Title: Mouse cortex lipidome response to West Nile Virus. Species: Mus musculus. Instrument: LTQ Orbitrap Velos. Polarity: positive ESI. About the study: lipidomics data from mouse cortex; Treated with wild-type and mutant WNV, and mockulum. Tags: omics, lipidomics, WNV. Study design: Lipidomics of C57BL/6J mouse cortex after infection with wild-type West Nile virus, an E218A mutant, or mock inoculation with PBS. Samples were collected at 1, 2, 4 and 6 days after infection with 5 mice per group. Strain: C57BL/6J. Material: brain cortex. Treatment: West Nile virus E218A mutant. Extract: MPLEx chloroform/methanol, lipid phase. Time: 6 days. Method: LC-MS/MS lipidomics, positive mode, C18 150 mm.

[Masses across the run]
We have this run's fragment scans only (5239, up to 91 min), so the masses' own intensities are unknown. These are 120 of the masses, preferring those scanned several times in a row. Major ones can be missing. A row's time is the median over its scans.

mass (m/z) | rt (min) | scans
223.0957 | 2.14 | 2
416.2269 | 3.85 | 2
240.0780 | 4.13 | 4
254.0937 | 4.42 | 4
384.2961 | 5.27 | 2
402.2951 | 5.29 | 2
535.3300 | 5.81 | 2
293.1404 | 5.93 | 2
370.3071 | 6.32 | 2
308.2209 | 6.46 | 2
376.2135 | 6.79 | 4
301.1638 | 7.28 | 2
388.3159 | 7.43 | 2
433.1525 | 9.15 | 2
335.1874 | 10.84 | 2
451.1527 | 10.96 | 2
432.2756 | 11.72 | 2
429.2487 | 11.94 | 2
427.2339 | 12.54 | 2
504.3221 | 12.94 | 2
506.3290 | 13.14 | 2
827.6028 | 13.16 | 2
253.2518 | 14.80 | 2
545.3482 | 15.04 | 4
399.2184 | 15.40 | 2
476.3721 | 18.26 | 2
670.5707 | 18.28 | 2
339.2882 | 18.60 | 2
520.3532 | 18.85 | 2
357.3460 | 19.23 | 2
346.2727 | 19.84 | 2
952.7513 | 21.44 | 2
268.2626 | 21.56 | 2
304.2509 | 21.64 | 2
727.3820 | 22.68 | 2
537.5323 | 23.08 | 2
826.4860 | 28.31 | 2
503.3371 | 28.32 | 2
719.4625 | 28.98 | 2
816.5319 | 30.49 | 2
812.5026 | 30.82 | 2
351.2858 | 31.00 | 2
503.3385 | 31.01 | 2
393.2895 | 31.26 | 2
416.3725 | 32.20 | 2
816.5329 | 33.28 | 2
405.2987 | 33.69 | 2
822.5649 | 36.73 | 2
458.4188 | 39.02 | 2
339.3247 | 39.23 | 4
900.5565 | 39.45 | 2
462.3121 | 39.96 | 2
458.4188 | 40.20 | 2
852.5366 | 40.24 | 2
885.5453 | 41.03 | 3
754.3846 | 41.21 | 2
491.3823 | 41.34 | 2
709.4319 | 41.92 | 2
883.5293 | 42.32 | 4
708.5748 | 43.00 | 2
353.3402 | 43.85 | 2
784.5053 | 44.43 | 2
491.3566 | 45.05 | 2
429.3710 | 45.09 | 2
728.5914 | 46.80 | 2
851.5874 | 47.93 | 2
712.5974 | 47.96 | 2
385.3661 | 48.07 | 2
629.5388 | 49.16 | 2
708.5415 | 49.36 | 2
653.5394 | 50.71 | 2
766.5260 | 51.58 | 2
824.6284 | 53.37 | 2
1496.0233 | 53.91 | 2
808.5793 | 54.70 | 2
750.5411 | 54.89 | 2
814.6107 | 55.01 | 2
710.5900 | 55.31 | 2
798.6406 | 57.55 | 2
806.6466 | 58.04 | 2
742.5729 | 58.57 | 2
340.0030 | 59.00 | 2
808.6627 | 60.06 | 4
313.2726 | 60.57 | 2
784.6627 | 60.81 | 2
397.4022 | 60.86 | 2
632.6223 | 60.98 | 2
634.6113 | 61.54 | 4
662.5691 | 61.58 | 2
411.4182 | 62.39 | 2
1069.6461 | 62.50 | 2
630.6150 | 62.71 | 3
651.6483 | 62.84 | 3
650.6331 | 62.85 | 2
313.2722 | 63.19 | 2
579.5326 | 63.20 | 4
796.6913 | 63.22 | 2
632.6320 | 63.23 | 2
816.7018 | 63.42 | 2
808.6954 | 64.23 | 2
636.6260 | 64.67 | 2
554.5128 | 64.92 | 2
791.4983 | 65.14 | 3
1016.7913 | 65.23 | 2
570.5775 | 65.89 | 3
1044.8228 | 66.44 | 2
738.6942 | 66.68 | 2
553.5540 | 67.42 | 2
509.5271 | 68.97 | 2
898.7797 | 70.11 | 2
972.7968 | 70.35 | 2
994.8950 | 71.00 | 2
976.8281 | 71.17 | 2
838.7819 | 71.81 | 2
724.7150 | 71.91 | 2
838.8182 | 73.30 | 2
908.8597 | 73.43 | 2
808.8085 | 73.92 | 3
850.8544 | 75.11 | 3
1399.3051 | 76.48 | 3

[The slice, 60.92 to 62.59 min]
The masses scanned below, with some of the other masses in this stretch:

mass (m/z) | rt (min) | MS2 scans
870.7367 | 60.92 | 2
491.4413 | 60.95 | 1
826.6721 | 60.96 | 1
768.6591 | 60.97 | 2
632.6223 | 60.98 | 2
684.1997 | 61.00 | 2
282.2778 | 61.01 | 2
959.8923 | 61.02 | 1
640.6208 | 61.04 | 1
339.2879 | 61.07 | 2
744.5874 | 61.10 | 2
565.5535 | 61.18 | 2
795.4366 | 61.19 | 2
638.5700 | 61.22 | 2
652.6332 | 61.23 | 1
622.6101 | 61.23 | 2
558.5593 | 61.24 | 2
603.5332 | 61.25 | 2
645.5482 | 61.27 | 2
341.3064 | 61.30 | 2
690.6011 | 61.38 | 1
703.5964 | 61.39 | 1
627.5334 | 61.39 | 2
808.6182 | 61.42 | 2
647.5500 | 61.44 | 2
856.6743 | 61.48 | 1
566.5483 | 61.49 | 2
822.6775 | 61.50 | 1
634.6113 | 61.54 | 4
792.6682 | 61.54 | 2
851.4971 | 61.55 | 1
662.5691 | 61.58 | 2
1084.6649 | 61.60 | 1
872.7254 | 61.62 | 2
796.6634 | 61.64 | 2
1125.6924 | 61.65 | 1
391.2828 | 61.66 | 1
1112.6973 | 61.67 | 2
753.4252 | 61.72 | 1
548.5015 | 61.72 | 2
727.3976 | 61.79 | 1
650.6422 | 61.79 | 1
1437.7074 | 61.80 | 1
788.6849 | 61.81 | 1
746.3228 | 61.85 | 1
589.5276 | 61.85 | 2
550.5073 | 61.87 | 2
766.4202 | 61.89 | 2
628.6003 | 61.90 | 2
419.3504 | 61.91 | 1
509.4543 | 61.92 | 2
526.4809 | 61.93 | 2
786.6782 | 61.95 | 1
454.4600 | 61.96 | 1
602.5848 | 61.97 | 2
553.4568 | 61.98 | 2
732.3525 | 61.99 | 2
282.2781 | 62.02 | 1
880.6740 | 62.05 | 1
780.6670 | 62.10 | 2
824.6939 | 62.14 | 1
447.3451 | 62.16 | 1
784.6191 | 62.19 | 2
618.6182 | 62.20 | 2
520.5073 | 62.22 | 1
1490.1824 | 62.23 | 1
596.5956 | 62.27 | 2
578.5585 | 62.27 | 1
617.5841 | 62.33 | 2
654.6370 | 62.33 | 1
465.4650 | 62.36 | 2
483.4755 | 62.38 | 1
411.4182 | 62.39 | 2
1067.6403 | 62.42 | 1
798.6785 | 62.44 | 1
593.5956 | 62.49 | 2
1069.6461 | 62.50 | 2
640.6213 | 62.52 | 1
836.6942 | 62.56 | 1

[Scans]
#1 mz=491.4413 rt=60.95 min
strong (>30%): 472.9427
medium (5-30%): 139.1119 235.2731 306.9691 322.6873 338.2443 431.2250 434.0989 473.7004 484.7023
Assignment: Tentative composition C30H60NaO3+. Another ion of the same compound would help confirm this.

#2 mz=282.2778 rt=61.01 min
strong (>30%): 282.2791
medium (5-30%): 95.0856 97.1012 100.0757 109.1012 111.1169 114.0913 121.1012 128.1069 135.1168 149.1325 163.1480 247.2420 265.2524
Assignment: Ion formula C18H36NO+; adduct and structure open. Confidence 1.00. Class: Fatty Acyls.
Assigned peaks:
95.0856 = C7H11+
97.1012 = C7H13+
100.0757 = C5H10NO+
109.1012 = C8H13+
111.1169 = C8H15+
114.0913 = C6H12NO+
121.1012 = C9H13+
128.1069 = C7H14NO+
135.1168 = C10H15+
149.1325 = C11H17+
247.2420 = C18H31+ (H2O + NH3 lost)
265.2524 = C18H33O+ (NH3 lost)
282.2791 = C18H36NO+ precursor

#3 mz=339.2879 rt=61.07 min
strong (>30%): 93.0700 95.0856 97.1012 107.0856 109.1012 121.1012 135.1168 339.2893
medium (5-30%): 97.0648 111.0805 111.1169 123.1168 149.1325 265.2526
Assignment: Ion formula C21H39O3+; adduct and structure open. Confidence 1.00.
Assigned peaks:
93.0700 = C7H9+
95.0856 = C7H11+
97.0648 = C6H9O+
97.1012 = C7H13+
107.0856 = C8H11+
109.1012 = C8H13+
111.0805 = C7H11O+
111.1169 = C8H15+
121.1012 = C9H13+
123.1168 = C9H15+
135.1168 = C10H15+
149.1325 = C11H17+
265.2526 = C18H33O+ (C3H6O2 lost)
339.2893 = C21H39O3+ precursor

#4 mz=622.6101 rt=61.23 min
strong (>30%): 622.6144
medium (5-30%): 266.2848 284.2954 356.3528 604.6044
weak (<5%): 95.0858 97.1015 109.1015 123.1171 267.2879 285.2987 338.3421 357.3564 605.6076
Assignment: Likely formula C40H79NO3 ([M+H]+, ion C40H80NO3+). Confidence 0.94. Class: Sphingolipids.
Assigned peaks:
95.0858 = C7H11+
97.1015 = C7H13+
109.1015 = C8H13+
123.1171 = C9H15+
266.2848 = C18H36N+
284.2954 = C18H38NO+
338.3421 = C22H44NO+
356.3528 = C22H46NO2+
604.6044 = C40H78NO2+ (H2O lost)
622.6144 = C40H80NO3+ precursor

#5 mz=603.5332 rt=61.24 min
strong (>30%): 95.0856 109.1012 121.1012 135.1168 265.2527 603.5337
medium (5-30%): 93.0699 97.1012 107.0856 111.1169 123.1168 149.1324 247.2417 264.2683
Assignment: Likely formula C39H72O5 ([M+H-H2O]+, ion C39H71O4+). Confidence 0.96. Class: Glycerolipids.
Assigned peaks:
93.0699 = C7H9+
95.0856 = C7H11+
97.1012 = C7H13+
107.0856 = C8H11+
109.1012 = C8H13+
111.1169 = C8H15+
121.1012 = C9H13+
123.1168 = C9H15+
135.1168 = C10H15+
149.1324 = C11H17+
247.2417 = C18H31+
265.2527 = C18H33O+
603.5337 = C39H71O4+ precursor

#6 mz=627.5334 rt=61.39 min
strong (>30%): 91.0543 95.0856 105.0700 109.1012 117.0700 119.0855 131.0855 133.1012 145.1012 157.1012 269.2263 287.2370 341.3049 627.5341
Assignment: Likely formula C41H72O5 ([M+H-H2O]+, ion C41H71O4+). Confidence 0.93.
Assigned peaks:
91.0543 = C7H7+
95.0856 = C7H11+
105.0700 = C8H9+
109.1012 = C8H13+
117.0700 = C9H9+
119.0855 = C9H11+
131.0855 = C10H11+
133.1012 = C10H13+
145.1012 = C11H13+
157.1012 = C12H13+
269.2263 = C20H29+
287.2370 = C20H31O+
341.3049 = C21H41O3+
627.5341 = C41H71O4+ precursor

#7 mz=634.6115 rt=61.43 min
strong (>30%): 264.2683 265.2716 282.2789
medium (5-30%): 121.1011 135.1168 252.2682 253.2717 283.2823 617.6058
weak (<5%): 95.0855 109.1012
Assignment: Level 3: Cer 18:1;O2/23:1 | C41H79NO3 | [M+H]+.
Assigned peaks:
95.0855 = C7H11+
121.1011 = C9H13+
135.1168 = C10H15+
252.2682 = C17H34N+
264.2683 = C18H34N+
282.2789 = C18H36NO+

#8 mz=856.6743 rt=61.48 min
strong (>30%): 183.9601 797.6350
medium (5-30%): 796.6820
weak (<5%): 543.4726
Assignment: Tentative composition C49H95NO8P+.

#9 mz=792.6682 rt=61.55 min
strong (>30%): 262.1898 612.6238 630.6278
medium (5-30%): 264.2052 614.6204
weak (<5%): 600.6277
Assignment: Tentative composition C48H90NO7+.

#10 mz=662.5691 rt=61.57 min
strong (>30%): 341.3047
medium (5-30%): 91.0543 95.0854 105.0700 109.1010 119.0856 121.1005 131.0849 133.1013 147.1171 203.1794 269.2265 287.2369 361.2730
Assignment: Level 3: DG 18:0_20:4 | C41H72O5 | [M+NH4]+. Chain lengths come from the fragments; sn-positions and double-bond positions are open.
Assigned peaks:
91.0543 = C7H7+
95.0854 = C7H11+
105.0700 = C8H9+
109.1010 = C8H13+
119.0856 = C9H11+
121.1005 = C9H13+
131.0849 = C10H11+
133.1013 = C10H13+
147.1171 = C11H15+
203.1794 = C15H23+
269.2265 = C20H29+
287.2369 = C20H31O+
341.3047 = C21H41O3+
361.2730 = C23H37O3+

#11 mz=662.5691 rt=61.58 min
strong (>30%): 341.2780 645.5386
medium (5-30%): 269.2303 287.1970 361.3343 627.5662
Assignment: Ion formula C41H76NO5+; adduct and structure open. This scan alone may not settle the call. Some main peaks are unassigned, so the spectrum may be mixed.

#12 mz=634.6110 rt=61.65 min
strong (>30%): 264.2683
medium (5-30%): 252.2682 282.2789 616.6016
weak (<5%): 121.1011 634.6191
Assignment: Fragments are those of a ceramide. Mass fits Cer 18:1;O2/23:1, C41H79NO3, as [M+H]+.
Assigned peaks:
252.2682 = C17H34N+
264.2683 = C18H34N+
282.2789 = C18H36NO+
616.6016 = C41H78NO2+ (H2O lost)
634.6191 = C41H80NO3+ precursor

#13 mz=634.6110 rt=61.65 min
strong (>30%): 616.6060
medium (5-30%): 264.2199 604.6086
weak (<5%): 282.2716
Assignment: Tentative composition C41H80NO3+.

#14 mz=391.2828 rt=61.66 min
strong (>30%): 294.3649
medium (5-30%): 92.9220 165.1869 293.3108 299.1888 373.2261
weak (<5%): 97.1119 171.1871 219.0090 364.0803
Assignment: Tentative composition C24H39O4+. This scan alone may not settle the call. Some main peaks are unassigned, so the spectrum may be mixed.

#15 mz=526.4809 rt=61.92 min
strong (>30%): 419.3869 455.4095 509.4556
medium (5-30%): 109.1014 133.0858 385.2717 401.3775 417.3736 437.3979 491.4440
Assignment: Ion formula C32H64NO4+; adduct and structure open. Confidence 0.92.
Assigned peaks:
109.1014 = C8H13+
437.3979 = C28H53O3+ (C4H11NO lost)
455.4095 = C28H55O4+ (C4H9N lost)
491.4440 = C32H59O3+ (H2O + NH3 lost)
509.4556 = C32H61O4+ (NH3 lost)

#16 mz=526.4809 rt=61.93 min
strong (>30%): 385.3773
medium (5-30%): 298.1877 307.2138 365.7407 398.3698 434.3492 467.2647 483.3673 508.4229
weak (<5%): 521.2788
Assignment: Tentative composition C32H64NO4+. This scan alone may not settle the call.

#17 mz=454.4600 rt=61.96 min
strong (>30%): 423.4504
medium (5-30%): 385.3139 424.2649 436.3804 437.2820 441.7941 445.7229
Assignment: Tentative composition C29H60NO2+. Some main peaks are unassigned, so the spectrum may be mixed.

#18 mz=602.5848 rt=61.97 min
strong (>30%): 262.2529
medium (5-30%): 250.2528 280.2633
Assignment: Ion formula C40H76NO2+; adduct and structure open. Confidence 1.00. Class: Fatty Acyls.
Assigned peaks:
250.2528 = C17H32N+
262.2529 = C18H32N+
280.2633 = C18H34NO+

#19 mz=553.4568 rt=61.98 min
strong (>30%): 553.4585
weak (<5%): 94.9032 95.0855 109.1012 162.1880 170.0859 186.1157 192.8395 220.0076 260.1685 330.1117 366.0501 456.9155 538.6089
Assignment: Tentative composition C35H62NaO3+. Another ion of the same compound would help confirm this.

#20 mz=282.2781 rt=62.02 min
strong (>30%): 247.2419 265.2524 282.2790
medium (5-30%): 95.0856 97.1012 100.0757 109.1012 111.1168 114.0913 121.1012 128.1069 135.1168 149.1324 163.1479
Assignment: Tentatively the lipid FA 18:1 amide (C18H35NO, [M+H]+). Confidence 0.53.
Assigned peaks:
95.0856 = C7H11+
97.1012 = C7H13+
100.0757 = C5H10NO+
109.1012 = C8H13+
111.1168 = C8H15+
114.0913 = C6H12NO+
121.1012 = C9H13+
128.1069 = C7H14NO+
135.1168 = C10H15+
149.1324 = C11H17+
247.2419 = C18H31+ (H2O + NH3 lost)
265.2524 = C18H33O+ (NH3 lost)
282.2790 = C18H36NO+ precursor

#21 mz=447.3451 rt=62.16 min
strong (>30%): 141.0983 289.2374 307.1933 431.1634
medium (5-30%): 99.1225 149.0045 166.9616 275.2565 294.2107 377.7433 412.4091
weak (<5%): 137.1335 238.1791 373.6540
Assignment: Ion formula C28H47O4+; adduct and structure open.

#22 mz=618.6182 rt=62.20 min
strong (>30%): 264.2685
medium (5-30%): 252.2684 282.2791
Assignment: [M+H-H2O]+ of Cer 18:1;O2/23:0, C41H81NO3 (rule-based lipid annotation). Double-bond positions are not determined.
Assigned peaks:
252.2684 = C17H34N+
264.2685 = C18H34N+
282.2791 = C18H36NO+

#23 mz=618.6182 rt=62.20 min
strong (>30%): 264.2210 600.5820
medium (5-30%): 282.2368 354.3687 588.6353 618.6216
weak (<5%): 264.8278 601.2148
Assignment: Tentatively the lipid Cer 41:1;O2 (C41H81NO3, [M+H-H2O]+). This scan alone may not settle the call. Confidence 0.54.
Assigned peaks:
600.5820 = C41H76O2+•
618.6216 = C41H80NO2+ precursor

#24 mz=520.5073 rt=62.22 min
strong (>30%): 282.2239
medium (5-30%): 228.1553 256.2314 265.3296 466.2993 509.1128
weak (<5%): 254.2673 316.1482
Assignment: Ion formula C34H66NO2+; adduct and structure open. This scan alone may not settle the call.

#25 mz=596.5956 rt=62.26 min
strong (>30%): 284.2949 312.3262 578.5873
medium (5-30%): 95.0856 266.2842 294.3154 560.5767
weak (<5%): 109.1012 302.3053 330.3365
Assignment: Cer 38:0;O2, C38H77NO3, [M+H]+ (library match). Only the total of carbons and double bonds is known.
Assigned peaks:
95.0856 = C7H11+
109.1012 = C8H13+
266.2842 = C18H36N+
284.2949 = C18H38NO+
294.3154 = C20H40N+
302.3053 = C18H40NO2+
312.3262 = C20H42NO+
330.3365 = C20H44NO2+
560.5767 = C38H74NO+ (2 H2O lost)
578.5873 = C38H76NO2+ (H2O lost)

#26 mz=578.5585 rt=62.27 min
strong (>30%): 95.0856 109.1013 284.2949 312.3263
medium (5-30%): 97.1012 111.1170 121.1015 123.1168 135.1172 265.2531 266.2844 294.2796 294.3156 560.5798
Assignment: By mass alone: 135.1172 C10H15+, 123.1168 C9H15+, 121.1015 C9H13+, 111.1170 C8H15+, 109.1013 C8H13+, 97.1012 C7H13+, 95.0856 C7H11+. Formula: undetermined. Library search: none.

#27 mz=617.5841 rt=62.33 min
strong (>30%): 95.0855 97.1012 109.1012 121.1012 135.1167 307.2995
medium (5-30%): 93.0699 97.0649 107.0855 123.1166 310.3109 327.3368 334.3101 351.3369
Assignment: Ion C41H77O3+; neutral C41H76O3, RDBE 4; structure open.
Assigned peaks:
93.0699 = C7H9+
95.0855 = C7H11+
97.0649 = C6H9O+
97.1012 = C7H13+
107.0855 = C8H11+
109.1012 = C8H13+
121.1012 = C9H13+
123.1166 = C9H15+
135.1167 = C10H15+
307.2995 = C21H39O+

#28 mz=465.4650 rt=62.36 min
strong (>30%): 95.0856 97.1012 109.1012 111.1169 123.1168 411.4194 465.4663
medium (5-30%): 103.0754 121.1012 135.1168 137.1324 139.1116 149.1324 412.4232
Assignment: Tentative composition C31H61O2+. Another ion of the same compound would help confirm this. Confidence 0.58.
Assigned peaks:
95.0856 = C7H11+
97.1012 = C7H13+
103.0754 = C5H11O2+
109.1012 = C8H13+
111.1169 = C8H15+
121.1012 = C9H13+
123.1168 = C9H15+
135.1168 = C10H15+
137.1324 = C10H17+
139.1116 = C9H15O+
149.1324 = C11H17+
411.4194 = C27H55O2+ (C4H6 lost)
465.4663 = C31H61O2+ precursor

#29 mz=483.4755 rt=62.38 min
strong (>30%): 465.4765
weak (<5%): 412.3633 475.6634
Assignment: Tentative composition C31H63O3+. This scan alone may not settle the call. Some main peaks are unassigned, so the spectrum may be mixed.

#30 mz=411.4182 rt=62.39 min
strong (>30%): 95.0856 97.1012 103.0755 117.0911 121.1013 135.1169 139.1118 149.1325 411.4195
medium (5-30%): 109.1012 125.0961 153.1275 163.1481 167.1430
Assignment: Ion formula C27H55O2+; adduct and structure open. Confidence 0.91.
Assigned peaks:
95.0856 = C7H11+
97.1012 = C7H13+
103.0755 = C5H11O2+
109.1012 = C8H13+
117.0911 = C6H13O2+
121.1013 = C9H13+
125.0961 = C8H13O+
135.1169 = C10H15+
139.1118 = C9H15O+
149.1325 = C11H17+
153.1275 = C10H17O+
163.1481 = C12H19+
167.1430 = C11H19O+
411.4195 = C27H55O2+ precursor

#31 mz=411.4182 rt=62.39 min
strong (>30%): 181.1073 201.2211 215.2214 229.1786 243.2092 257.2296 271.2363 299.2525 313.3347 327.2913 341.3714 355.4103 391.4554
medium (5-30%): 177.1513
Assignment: Tentative composition C27H55O2+. This scan alone may not settle the call. Some main peaks are unassigned, so the spectrum may be mixed.

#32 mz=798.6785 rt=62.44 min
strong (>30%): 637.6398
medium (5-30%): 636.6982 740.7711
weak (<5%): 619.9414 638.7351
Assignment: Ion formula C47H92NO8+; adduct and structure open. This scan alone may not settle the call.

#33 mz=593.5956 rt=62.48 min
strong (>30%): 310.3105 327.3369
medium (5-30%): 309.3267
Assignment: [M+H]+ of C38H76N2O2; probably CCCCCCCCCCCCCCCCCC(=O)NCCNC(=O)CCCCCCCCCCCCCCCCC or a near isomer. Confidence 0.75. Class: Fatty Acyls.
Assigned peaks:
309.3267 = C20H41N2+
310.3105 = C20H40NO+
327.3369 = C20H43N2O+

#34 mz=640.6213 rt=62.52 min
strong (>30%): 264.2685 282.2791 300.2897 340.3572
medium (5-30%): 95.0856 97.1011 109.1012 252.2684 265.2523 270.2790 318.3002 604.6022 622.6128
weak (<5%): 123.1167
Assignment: Likely the lipid Cer 40:0;O3 (C40H81NO4, [M+H]+). Confidence 0.76.
Assigned peaks:
95.0856 = C7H11+
97.1011 = C7H13+
109.1012 = C8H13+
123.1167 = C9H15+
252.2684 = C17H34N+
264.2685 = C18H34N+
265.2523 = C18H33O+
270.2790 = C17H36NO+
282.2791 = C18H36NO+
300.2897 = C18H38NO2+
318.3002 = C18H40NO3+
340.3572 = C22H46NO+
604.6022 = C40H78NO2+ (2 H2O lost)
622.6128 = C40H80NO3+ (H2O lost)

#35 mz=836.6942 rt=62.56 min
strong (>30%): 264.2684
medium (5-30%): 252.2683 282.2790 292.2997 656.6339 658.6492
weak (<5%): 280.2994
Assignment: Level 3: HexCer 18:1;O2/26:2 | C50H93NO8 | [M+H]+. Double-bond positions are not determined.
Assigned peaks:
252.2683 = C17H34N+
264.2684 = C18H34N+
282.2790 = C18H36NO+
292.2997 = C20H38N+
656.6339 = C44H82NO2+
658.6492 = C44H84NO2+

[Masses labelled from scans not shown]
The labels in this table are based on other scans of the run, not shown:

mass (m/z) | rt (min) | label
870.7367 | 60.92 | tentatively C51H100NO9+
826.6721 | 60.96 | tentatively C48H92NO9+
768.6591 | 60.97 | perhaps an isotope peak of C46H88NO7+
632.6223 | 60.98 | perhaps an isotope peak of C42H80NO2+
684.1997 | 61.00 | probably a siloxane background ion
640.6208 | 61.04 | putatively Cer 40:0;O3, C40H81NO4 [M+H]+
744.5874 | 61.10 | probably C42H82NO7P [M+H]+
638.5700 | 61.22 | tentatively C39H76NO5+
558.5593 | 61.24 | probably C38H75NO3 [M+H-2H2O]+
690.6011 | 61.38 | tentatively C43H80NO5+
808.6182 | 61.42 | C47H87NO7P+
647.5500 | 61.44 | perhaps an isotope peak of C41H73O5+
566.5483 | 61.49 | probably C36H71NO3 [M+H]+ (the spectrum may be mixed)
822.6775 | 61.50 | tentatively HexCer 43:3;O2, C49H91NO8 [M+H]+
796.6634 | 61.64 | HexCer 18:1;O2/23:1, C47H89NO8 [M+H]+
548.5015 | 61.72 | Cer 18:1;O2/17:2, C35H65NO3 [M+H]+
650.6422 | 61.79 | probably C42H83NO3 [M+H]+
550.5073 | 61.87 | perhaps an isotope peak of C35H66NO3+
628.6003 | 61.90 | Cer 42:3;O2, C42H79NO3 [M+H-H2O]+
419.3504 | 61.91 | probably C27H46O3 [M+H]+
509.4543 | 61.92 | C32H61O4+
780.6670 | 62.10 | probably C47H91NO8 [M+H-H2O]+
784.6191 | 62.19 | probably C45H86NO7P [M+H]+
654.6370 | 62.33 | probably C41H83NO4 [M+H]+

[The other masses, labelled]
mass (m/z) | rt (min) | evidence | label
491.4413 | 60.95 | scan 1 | tentatively C30H60NaO3+
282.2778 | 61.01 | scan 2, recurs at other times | C18H36NO+ (perhaps background, or a peak's tail)
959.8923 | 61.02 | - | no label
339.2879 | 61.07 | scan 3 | C21H39O3+
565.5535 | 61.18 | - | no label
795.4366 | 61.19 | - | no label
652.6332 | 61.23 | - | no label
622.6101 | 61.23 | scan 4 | probably C40H79NO3 [M+H]+
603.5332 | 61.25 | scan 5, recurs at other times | probably C39H72O5 [M+H-H2O]+ (perhaps background, or a peak's tail)
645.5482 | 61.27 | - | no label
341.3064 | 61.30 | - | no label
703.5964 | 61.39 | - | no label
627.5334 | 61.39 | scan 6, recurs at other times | probably C41H72O5 [M+H-H2O]+ (perhaps background, or a peak's tail)
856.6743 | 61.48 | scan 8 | tentatively C49H95NO8P+
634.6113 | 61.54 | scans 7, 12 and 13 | Cer 18:1;O2/23:1, C41H79NO3 [M+H]+
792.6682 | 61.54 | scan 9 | tentatively C48H90NO7+
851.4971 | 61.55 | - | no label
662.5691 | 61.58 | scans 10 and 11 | DG 18:0_20:4, C41H72O5 [M+NH4]+
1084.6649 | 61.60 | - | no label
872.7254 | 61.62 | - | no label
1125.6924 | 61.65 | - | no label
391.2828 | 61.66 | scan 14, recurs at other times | tentatively C24H39O4+ (the spectrum may be mixed) (perhaps background, or a peak's tail)
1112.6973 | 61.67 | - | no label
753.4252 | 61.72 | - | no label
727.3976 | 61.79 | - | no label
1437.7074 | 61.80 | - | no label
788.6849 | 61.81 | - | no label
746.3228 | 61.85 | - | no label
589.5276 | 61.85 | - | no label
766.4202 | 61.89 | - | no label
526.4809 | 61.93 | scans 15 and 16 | C32H64NO4+
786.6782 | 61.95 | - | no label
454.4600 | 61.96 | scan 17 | tentatively C29H60NO2+ (the spectrum may be mixed)
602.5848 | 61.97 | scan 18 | C40H76NO2+
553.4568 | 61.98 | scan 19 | tentatively C35H62NaO3+
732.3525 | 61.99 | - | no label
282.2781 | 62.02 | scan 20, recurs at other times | tentatively FA 18:1 amide, C18H35NO [M+H]+, usually a lab contaminant (perhaps background, or a peak's tail)
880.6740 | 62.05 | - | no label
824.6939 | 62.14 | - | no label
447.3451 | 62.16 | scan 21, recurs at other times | probably C28H47O4+ (perhaps background, or a peak's tail)
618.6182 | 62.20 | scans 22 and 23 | Cer 18:1;O2/23:0, C41H81NO3 [M+H-H2O]+
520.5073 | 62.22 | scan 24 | probably C34H66NO2+
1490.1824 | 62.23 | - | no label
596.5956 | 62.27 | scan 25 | putatively Cer 38:0;O2, C38H77NO3 [M+H]+
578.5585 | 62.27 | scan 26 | no label
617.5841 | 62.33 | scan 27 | C41H77O3+
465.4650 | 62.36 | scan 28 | tentatively C31H61O2+
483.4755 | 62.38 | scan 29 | tentatively C31H63O3+ (the spectrum may be mixed)
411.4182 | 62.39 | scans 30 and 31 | C27H55O2+
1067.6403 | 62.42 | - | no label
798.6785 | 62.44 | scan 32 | probably C47H92NO8+
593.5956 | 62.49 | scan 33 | likely CCCCCCCCCCCCCCCCCC(=O)NCCNC(=O)CCCCCCCCCCCCCCCCC or an isomer, C38H76N2O2 [M+H]+, usually a lab contaminant
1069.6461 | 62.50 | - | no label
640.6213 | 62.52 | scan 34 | likely Cer 40:0;O3, C40H81NO4 [M+H]+
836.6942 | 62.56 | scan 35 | HexCer 18:1;O2/26:2, C50H93NO8 [M+H]+